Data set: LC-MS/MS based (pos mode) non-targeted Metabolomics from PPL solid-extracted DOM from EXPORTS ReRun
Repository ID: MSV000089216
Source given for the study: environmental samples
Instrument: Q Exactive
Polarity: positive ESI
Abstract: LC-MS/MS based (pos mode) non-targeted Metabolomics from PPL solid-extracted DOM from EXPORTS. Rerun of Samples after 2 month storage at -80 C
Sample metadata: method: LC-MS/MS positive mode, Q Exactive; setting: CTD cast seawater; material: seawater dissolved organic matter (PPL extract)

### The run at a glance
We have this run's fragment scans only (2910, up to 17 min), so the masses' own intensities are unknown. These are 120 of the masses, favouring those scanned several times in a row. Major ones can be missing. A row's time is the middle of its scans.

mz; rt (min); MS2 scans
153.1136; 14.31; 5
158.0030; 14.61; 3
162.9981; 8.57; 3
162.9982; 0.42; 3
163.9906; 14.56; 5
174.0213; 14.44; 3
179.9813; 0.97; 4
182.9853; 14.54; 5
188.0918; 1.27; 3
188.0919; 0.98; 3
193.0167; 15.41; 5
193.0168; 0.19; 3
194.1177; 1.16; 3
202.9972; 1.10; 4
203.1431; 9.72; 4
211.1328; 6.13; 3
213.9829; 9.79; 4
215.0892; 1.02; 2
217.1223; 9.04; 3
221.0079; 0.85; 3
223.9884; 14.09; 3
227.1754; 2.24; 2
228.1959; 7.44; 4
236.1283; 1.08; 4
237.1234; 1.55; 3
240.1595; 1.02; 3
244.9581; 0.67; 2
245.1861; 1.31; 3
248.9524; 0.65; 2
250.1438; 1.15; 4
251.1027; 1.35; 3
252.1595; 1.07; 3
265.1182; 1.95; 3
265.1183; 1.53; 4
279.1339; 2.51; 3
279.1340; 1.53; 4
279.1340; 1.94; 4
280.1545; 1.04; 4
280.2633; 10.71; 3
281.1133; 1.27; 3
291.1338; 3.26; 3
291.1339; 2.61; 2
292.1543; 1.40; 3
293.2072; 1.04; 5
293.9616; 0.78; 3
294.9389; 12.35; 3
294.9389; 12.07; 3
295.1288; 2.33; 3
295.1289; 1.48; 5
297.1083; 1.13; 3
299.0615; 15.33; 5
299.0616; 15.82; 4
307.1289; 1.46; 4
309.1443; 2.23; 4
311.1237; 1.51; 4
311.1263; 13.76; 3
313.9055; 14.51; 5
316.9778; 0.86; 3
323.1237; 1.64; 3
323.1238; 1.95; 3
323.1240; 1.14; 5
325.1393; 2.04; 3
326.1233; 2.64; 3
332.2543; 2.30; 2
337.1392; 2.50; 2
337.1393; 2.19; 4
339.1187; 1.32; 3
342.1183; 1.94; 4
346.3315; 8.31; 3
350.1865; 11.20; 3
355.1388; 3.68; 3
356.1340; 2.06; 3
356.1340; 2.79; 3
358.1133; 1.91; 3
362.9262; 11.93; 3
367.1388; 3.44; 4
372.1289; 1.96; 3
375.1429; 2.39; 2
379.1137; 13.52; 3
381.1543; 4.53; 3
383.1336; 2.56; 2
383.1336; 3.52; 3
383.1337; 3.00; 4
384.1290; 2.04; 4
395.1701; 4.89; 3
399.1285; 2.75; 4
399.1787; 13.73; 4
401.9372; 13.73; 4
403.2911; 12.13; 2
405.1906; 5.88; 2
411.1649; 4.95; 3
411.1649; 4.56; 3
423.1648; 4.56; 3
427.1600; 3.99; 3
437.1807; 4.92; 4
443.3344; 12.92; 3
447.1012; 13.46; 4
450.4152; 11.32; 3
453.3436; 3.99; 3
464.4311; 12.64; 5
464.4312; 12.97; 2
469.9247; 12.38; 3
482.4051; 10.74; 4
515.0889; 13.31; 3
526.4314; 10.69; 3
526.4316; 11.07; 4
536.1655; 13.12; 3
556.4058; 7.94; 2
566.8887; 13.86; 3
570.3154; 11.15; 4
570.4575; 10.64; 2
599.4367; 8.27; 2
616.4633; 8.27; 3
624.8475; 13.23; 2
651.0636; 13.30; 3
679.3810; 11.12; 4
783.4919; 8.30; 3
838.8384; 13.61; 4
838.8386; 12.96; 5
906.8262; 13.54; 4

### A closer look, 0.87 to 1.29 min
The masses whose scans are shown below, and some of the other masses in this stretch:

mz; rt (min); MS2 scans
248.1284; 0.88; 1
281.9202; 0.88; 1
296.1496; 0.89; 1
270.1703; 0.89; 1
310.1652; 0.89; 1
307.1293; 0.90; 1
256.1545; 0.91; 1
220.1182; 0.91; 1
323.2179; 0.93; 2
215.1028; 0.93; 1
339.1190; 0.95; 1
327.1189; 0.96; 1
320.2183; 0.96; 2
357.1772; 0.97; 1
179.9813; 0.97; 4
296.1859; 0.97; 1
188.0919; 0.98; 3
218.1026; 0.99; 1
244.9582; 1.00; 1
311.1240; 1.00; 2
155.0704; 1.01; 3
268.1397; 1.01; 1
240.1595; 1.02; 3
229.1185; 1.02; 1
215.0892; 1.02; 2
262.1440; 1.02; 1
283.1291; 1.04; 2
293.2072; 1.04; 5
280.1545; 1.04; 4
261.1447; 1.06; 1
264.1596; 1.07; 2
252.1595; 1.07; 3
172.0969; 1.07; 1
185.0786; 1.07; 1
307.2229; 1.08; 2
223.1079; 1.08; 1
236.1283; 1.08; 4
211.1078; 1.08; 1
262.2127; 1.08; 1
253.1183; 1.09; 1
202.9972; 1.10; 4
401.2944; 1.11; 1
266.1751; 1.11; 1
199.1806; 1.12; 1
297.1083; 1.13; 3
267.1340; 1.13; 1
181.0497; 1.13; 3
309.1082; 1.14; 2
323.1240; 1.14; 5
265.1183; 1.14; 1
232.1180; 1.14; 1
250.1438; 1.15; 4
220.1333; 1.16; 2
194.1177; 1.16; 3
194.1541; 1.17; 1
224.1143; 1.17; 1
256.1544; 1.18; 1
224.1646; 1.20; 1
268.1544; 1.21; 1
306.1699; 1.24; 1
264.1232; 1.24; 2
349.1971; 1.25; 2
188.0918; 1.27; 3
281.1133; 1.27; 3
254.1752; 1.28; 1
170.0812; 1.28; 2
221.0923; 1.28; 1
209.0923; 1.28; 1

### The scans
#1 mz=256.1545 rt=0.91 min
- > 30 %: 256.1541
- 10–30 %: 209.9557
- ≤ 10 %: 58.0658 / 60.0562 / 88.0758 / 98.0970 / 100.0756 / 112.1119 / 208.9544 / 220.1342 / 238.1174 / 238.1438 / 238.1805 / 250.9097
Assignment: Ion formula probably C13H22NO4+. A better scan would help confirm this.
Fragment ions: 256.1541 = precursor; 238.1438 = C13H20NO3+ (loss of H2O); 220.1342 = C13H18NO2+ (loss of 2 H2O); 112.1119 = C7H14N+; 100.0756 = C5H10NO+; 98.0970 = C6H12N+; 88.0758 = C4H10NO+; 58.0658 = C3H8N+

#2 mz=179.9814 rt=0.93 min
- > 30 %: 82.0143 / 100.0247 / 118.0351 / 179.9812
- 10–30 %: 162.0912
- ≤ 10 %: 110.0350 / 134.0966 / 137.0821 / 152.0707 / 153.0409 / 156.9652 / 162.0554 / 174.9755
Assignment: Mass differences fit SO3 to 100.0247. Formula: undetermined. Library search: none.

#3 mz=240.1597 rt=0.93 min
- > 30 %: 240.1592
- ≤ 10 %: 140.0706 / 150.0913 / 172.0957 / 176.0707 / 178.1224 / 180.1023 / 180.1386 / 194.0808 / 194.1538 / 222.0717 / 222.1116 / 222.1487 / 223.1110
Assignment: The ion is C13H22NO3+.

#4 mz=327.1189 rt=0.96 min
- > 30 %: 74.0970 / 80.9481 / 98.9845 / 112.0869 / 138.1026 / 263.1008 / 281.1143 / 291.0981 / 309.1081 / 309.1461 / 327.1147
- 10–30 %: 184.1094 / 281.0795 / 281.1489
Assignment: Ion formula probably C14H19N2O7+. A better scan would help confirm this.
Ranked candidates for C14H18N2O7 [M+H]+: Humilixanthin, O=C(O)C1=CC(=CC=NC(CCCO)C(=O)O)CC(C(=O)O)N1 15%; none of these 85%
Fragment ions: 309.1081 = C14H17N2O6+ (loss of H2O); 291.0981 = C14H15N2O5+ (loss of 2 H2O); 281.1143 = C13H17N2O5+ (loss of CH2O2); 74.0970 = C4H12N+

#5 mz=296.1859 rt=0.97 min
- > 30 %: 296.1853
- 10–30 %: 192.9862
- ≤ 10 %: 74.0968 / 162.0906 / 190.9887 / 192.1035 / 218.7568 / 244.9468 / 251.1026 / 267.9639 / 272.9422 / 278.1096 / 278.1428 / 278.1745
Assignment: Ion formula probably C16H26NO4+. A better scan would help confirm this.

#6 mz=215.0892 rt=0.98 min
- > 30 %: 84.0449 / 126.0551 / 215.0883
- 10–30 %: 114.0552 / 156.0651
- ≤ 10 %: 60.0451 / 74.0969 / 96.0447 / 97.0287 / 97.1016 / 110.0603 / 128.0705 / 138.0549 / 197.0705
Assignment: Fragments with one fitting formula: 138.0549 C7H8NO2+, 84.0449 C4H6NO+. Formula: undetermined. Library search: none.

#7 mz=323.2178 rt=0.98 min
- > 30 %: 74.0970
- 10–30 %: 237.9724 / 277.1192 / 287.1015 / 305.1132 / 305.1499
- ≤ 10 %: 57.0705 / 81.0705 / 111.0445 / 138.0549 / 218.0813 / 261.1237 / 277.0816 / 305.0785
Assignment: Fragments with one fitting formula: 111.0445 C6H7O2+, 81.0705 C6H9+, 74.0970 C4H12N+. Candidate ion formulas, none certain: C14H31N2O6+ 0.09. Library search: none.

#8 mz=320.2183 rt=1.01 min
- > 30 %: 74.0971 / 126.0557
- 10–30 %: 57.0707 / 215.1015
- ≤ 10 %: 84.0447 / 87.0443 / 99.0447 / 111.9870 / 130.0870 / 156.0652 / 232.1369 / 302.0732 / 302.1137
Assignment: Fragments with one fitting formula: 130.0870 C6H12NO2+, 87.0443 C4H7O2+, 84.0447 C4H6NO+, 74.0971 C4H12N+. Candidate ion formulas, none certain: C14H30N3O5+ 0.45. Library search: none.

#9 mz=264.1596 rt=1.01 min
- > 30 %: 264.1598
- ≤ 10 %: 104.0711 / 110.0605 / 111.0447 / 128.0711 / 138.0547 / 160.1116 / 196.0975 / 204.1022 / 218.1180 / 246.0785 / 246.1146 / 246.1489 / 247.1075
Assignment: Ion formula probably C15H22NO3+.
Fragment ions: 264.1598 = precursor; 246.1489 = C15H20NO2+ (loss of H2O); 218.1180 = C13H16NO2+ (loss of C2H6O); 204.1022 = C12H14NO2+ (loss of C3H8O); 196.0975 = C10H14NO3+ (loss of C5H8); 160.1116 = C11H14N+; 138.0547 = C7H8NO2+; 128.0711 = C6H10NO2+; 111.0447 = C6H7O2+; 110.0605 = C6H8NO+; 104.0711 = C4H10NO2+

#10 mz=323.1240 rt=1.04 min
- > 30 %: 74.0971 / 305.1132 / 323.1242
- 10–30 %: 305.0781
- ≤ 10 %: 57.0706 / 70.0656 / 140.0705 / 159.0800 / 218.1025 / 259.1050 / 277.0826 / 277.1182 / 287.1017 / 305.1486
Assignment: The ion is C15H19N2O6+.
Fragment ions: 323.1242 = precursor; 305.1132 = C15H17N2O5+ (loss of H2O); 277.1182 = C14H17N2O4+ (loss of CH2O2); 277.0826 = C13H13N2O5+ (loss of C2H6O); 259.1050 = C11H17NO6+•; 218.1025 = C9H16NO5+; 159.0800 = C11H11O+; 140.0705 = C7H10NO2+; 74.0971 = C4H12N+; 70.0656 = C4H8N+; 57.0706 = C4H9+

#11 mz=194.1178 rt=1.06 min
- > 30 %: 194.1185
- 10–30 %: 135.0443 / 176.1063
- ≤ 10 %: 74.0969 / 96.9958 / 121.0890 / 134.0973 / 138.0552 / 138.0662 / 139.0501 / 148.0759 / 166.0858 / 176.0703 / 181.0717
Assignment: Ion formula probably C11H16NO2+.

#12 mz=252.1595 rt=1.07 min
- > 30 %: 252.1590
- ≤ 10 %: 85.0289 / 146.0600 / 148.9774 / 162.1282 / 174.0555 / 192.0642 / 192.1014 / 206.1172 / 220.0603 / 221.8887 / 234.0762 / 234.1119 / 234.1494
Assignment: Likely formula C14H21NO3 ([M+H]+, ion C14H22NO3+).

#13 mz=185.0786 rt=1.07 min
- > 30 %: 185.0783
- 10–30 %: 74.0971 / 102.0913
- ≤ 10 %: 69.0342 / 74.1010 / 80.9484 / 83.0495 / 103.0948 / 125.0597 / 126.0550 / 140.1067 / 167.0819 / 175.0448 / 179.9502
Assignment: Fragments with one fitting formula: 126.0550 C6H8NO2+. Formula: undetermined. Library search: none.

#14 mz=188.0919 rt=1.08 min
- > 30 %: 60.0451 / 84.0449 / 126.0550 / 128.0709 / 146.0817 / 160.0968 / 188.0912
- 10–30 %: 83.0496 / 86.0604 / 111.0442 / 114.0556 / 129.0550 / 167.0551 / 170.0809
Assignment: The ion is C8H14NO4+.
Fragment ions: 188.0912 = precursor; 170.0809 = C8H12NO3+ (loss of H2O); 160.0968 = C7H14NO3+ (loss of CO); 146.0817 = C6H12NO3+ (loss of C2H2O); 129.0550 = C6H9O3+ (loss of C2H5NO); 128.0709 = C6H10NO2+ (loss of C2H4O2); 126.0550 = C6H8NO2+ (loss of C2H6O2); 114.0556 = C5H8NO2+ (loss of C3H6O2); 111.0442 = C6H7O2+ (loss of C2H7NO2); 86.0604 = C4H8NO+; 84.0449 = C4H6NO+; 83.0496 = C5H7O+; 60.0451 = C2H6NO+

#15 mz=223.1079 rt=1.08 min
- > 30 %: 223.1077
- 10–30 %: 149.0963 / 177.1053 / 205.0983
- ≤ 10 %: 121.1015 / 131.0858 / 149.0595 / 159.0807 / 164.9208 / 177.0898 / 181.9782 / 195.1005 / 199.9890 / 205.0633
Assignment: Ion formula probably C11H15N2O3+.
Fragment ions: 223.1077 = precursor; 205.0983 = C11H13N2O2+ (loss of H2O); 149.0963 = C10H13O+ (loss of CH2N2O2); 149.0595 = C9H9O2+ (loss of C2H6N2O); 131.0858 = C10H11+ (loss of CH4N2O3); 121.1015 = C9H13+

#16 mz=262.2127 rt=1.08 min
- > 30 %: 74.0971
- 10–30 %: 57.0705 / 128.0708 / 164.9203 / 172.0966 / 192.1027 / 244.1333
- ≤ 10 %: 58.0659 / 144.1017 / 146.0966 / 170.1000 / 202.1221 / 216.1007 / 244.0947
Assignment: Ion formula probably C12H28N3O3+. Another ion of the same compound would help confirm this.
Fragment ions: 144.1017 = C7H14NO2+; 128.0708 = C6H10NO2+; 74.0971 = C4H12N+; 58.0659 = C3H8N+; 57.0705 = C4H9+

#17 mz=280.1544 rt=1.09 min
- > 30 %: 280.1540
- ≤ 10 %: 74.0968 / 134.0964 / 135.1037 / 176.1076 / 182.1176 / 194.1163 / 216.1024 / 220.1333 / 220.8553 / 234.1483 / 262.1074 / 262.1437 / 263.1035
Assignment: The ion is C15H22NO4+.
Fragment ions: 280.1540 = precursor; 262.1437 = C15H20NO3+ (loss of H2O); 220.1333 = C13H18NO2+ (loss of C2H4O2); 216.1024 = C13H14NO2+; 182.1176 = C10H16NO2+ (loss of C5H6O2); 176.1076 = C11H14NO+; 135.1037 = C9H13N+•; 134.0964 = C9H12N+; 74.0968 = C4H12N+

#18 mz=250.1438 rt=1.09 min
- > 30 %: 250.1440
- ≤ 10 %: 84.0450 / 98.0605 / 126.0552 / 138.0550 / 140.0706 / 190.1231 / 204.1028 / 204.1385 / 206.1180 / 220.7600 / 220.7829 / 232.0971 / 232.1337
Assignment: The ion is C14H20NO3+.
Fragment ions: 250.1440 = precursor; 232.1337 = C14H18NO2+ (loss of H2O); 206.1180 = C12H16NO2+ (loss of C2H4O); 204.1385 = C13H18NO+ (loss of CH2O2); 204.1028 = C12H14NO2+ (loss of C2H6O); 190.1231 = C12H16NO+ (loss of C2H4O2); 140.0706 = C7H10NO2+; 138.0550 = C7H8NO2+; 126.0552 = C6H8NO2+; 98.0605 = C5H8NO+; 84.0450 = C4H6NO+

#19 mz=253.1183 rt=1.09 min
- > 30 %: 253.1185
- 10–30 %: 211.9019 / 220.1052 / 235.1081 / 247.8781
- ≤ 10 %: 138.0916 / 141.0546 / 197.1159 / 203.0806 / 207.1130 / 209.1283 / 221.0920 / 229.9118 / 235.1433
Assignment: Ion formula probably C12H17N2O4+.

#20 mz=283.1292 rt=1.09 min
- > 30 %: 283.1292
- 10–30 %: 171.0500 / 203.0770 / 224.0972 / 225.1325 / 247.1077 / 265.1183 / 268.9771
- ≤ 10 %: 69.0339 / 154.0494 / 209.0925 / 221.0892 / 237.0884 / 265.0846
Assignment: Ion formula probably C13H19N2O5+. A better scan would help confirm this.

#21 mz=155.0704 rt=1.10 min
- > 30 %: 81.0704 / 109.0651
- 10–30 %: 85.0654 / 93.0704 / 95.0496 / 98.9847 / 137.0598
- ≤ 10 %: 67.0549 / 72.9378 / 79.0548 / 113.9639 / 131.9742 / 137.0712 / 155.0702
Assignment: The ion is C8H11O3+.
Fragment ions: 155.0702 = precursor; 137.0598 = C8H9O2+ (loss of H2O); 109.0651 = C7H9O+ (loss of CH2O2); 95.0496 = C6H7O+ (loss of C2H4O2); 93.0704 = C7H9+ (loss of CH2O3); 85.0654 = C5H9O+ (loss of C3H2O2); 81.0704 = C6H9+ (loss of C2H2O3); 79.0548 = C6H7+ (loss of C2H4O3); 67.0549 = C5H7+ (loss of C3H4O3)

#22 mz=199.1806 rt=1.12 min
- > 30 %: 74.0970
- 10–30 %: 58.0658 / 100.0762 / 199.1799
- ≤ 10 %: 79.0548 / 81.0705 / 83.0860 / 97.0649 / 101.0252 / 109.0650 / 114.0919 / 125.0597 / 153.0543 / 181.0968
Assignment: Likely formula C11H22N2O ([M+H]+, ion C11H23N2O+).
Ranked candidates for C11H22N2O [M+H]+: 3-cyclohexyl-1,1-diethylurea, CCN(CC)C(=O)NC1CCCCC1 20%; none of these 80%
Fragment ions: 199.1799 = precursor; 114.0919 = C6H12NO+ (loss of C5H11N); 109.0650 = C7H9O+; 100.0762 = C5H10NO+ (loss of C6H13N); 97.0649 = C6H9O+; 83.0860 = C6H11+; 81.0705 = C6H9+; 79.0548 = C6H7+; 74.0970 = C4H12N+; 58.0658 = C3H8N+

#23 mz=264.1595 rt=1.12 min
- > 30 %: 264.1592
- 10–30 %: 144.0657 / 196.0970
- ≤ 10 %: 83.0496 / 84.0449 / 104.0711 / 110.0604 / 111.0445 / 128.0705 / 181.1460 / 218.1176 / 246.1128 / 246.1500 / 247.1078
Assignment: The ion is C15H22NO3+.
Fragment ions: 264.1592 = precursor; 246.1500 = C15H20NO2+ (loss of H2O); 218.1176 = C13H16NO2+ (loss of C2H6O); 196.0970 = C10H14NO3+ (loss of C5H8); 144.0657 = C6H10NO3+; 128.0705 = C6H10NO2+; 111.0445 = C6H7O2+; 110.0604 = C6H8NO+; 104.0711 = C4H10NO2+; 84.0449 = C4H6NO+; 83.0496 = C5H7O+

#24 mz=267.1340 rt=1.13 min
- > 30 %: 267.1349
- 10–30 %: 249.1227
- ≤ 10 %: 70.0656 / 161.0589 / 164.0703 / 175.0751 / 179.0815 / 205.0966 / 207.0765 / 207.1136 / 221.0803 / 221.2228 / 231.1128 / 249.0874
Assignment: The ion is C13H19N2O4+.

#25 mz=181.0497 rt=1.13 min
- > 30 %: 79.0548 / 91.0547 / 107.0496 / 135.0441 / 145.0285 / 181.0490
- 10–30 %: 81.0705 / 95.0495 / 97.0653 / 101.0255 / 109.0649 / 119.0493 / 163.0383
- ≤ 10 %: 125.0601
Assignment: The ion is C9H9O4+.
Fragment ions: 181.0490 = precursor; 145.0285 = C9H5O2+ (loss of 2 H2O); 135.0441 = C8H7O2+ (loss of CH2O2); 125.0601 = C7H9O2+ (loss of C2O2); 119.0493 = C8H7O+ (loss of CH2O3); 109.0649 = C7H9O+ (loss of C2O3); 107.0496 = C7H7O+ (loss of C2H2O3); 97.0653 = C6H9O+ (loss of C3O3); 95.0495 = C6H7O+ (loss of C3H2O3); 91.0547 = C7H7+ (loss of C2H2O4); 81.0705 = C6H9+ (loss of C3O4); 79.0548 = C6H7+

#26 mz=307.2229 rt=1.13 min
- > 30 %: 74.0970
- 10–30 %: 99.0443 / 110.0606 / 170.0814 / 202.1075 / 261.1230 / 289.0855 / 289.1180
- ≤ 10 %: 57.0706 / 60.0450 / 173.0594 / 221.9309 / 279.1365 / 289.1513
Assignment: Fragments with one fitting formula: 99.0443 C5H7O2+, 74.0970 C4H12N+. Formula: undetermined. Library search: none.

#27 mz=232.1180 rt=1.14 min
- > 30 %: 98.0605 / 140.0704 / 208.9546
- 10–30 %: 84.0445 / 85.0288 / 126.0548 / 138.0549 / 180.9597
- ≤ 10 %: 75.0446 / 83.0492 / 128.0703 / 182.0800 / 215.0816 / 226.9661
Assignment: Ion formula probably C10H18NO5+.
Fragment ions: 140.0704 = C7H10NO2+ (loss of C3H8O3); 138.0549 = C7H8NO2+; 128.0703 = C6H10NO2+; 126.0548 = C6H8NO2+; 98.0605 = C5H8NO+; 85.0288 = C4H5O2+; 84.0445 = C4H6NO+; 83.0492 = C5H7O+; 75.0446 = C3H7O2+

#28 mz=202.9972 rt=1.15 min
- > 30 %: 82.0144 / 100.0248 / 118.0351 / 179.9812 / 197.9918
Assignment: Likely magnesium adduct ion: MgC4H7N2O4S+.

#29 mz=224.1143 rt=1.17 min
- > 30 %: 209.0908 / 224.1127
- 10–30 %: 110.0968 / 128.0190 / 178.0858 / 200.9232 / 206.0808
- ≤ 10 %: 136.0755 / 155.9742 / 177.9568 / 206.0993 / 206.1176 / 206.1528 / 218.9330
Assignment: Ion formula probably C9H14N5O2+.
Ranked candidates for C9H13N5O2 [M+H]+: 8-(dimethylamino)-3,7-dimethylpurine-2,6-dione, CN(C)c1nc2c(c(=O)[nH]c(=O)n2C)n1C 36%; 8-(dimethylamino)-1,3-dimethyl-7H-purine-2,6-dione, CN(C)c1nc2c([nH]1)c(=O)n(C)c(=O)n2C 4%; none of these 60%
Fragment ions: 224.1127 = precursor; 209.0908 = C8H11N5O2+•; 206.0808 = C9H10N4O2+•; 178.0858 = C8H10N4O+•; 110.0968 = C7H12N+

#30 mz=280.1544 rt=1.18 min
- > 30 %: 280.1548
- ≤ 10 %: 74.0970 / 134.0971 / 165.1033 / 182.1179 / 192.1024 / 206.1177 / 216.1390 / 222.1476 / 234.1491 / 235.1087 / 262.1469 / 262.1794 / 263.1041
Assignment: The ion is C15H22NO4+.
Fragment ions: 280.1548 = precursor; 234.1491 = C14H20NO2+ (loss of CH2O2); 216.1390 = C14H18NO+ (loss of CH2O2 + H2O); 206.1177 = C12H16NO2+ (loss of C3H6O2); 192.1024 = C11H14NO2+ (loss of C4H8O2); 182.1179 = C10H16NO2+ (loss of C5H6O2); 134.0971 = C9H12N+; 74.0970 = C4H12N+

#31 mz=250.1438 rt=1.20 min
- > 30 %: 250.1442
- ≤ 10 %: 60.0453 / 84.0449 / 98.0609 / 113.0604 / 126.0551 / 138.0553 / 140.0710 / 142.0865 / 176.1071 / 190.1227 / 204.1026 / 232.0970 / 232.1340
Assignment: The ion is C14H20NO3+.
Fragment ions: 250.1442 = precursor; 232.1340 = C14H18NO2+ (loss of H2O); 204.1026 = C12H14NO2+ (loss of C2H6O); 190.1227 = C12H16NO+ (loss of C2H4O2); 176.1071 = C11H14NO+ (loss of C3H6O2); 142.0865 = C7H12NO2+; 140.0710 = C7H10NO2+; 138.0553 = C7H8NO2+; 126.0551 = C6H8NO2+; 113.0604 = C6H9O2+; 98.0609 = C5H8NO+; 84.0449 = C4H6NO+; 60.0453 = C2H6NO+

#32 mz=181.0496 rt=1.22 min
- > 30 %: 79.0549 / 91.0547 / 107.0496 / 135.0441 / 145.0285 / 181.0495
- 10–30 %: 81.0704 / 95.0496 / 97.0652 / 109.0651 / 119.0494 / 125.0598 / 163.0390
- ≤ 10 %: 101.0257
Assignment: The ion is C9H9O4+.
Fragment ions: 181.0495 = precursor; 163.0390 = C9H7O3+ (loss of H2O); 145.0285 = C9H5O2+ (loss of 2 H2O); 135.0441 = C8H7O2+ (loss of CH2O2); 125.0598 = C7H9O2+ (loss of C2O2); 119.0494 = C8H7O+ (loss of CH2O3); 109.0651 = C7H9O+ (loss of C2O3); 107.0496 = C7H7O+ (loss of C2H2O3); 97.0652 = C6H9O+ (loss of C3O3); 95.0496 = C6H7O+ (loss of C3H2O3); 91.0547 = C7H7+ (loss of C2H2O4); 81.0704 = C6H9+ (loss of C3O4); 79.0549 = C6H7+

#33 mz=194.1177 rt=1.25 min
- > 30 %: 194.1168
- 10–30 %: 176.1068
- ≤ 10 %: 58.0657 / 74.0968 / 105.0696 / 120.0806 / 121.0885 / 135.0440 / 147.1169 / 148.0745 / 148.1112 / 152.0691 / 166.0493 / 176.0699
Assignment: The ion is C11H16NO2+.
Fragment ions: 194.1168 = precursor; 176.1068 = C11H14NO+ (loss of H2O); 135.0440 = C8H7O2+ (loss of C3H9N); 121.0885 = C8H11N+•; 120.0806 = C8H10N+ (loss of C3H6O2); 105.0696 = C8H9+ (loss of C3H7NO2); 74.0968 = C4H12N+; 58.0657 = C3H8N+

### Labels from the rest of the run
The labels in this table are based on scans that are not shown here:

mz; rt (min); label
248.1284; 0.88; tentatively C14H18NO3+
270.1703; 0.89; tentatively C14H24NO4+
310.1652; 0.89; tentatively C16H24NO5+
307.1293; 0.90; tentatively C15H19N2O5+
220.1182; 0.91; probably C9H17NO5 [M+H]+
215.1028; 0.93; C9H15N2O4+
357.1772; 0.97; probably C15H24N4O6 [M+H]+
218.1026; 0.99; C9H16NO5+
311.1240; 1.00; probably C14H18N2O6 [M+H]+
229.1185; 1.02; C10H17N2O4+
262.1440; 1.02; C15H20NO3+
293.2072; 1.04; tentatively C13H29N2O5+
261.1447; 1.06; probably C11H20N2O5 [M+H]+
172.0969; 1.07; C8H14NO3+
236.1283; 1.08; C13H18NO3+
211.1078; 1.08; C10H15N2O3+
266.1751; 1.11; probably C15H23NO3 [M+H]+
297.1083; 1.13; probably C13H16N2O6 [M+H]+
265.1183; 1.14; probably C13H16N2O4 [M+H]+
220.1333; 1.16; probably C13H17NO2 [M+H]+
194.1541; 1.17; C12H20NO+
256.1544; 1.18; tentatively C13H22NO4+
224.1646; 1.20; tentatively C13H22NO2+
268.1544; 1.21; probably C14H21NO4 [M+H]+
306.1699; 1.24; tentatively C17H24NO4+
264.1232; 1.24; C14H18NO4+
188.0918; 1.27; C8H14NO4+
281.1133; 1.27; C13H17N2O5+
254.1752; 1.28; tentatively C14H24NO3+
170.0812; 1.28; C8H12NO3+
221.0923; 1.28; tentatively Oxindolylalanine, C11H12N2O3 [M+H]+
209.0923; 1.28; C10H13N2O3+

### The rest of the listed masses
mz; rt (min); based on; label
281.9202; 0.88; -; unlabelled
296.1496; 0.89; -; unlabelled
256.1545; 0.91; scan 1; tentatively C13H22NO4+
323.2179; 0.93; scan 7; unlabelled
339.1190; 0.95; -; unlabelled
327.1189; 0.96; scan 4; tentatively C14H19N2O7+
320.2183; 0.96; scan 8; unlabelled
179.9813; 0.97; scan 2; unlabelled
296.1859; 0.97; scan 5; tentatively C16H26NO4+
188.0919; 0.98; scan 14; C8H14NO4+
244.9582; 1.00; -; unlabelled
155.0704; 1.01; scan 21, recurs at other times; C8H11O3+ (perhaps background, or a peak's tail)
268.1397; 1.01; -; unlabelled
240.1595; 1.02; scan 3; probably C13H22NO3+
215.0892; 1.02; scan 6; unlabelled
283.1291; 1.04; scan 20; tentatively C13H19N2O5+
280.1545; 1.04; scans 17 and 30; C15H22NO4+
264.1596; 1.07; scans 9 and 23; tentatively C15H22NO3+
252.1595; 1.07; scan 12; probably C14H21NO3 [M+H]+
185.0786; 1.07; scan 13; unlabelled
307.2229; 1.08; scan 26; unlabelled
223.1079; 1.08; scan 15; tentatively C11H15N2O3+
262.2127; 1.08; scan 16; tentatively C12H28N3O3+
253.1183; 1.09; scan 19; tentatively C12H17N2O4+
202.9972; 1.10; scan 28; probably a magnesium adduct ion
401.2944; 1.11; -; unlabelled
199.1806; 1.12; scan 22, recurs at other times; probably C11H22N2O [M+H]+ (perhaps background, or a peak's tail)
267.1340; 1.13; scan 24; probably C13H19N2O4+
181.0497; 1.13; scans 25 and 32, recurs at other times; C9H9O4+ (perhaps background, or a peak's tail)
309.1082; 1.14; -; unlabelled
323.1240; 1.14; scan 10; C15H19N2O6+
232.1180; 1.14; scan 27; tentatively C10H18NO5+
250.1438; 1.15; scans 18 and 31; C14H20NO3+
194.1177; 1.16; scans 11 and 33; tentatively C11H16NO2+
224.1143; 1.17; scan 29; tentatively C9H14N5O2+
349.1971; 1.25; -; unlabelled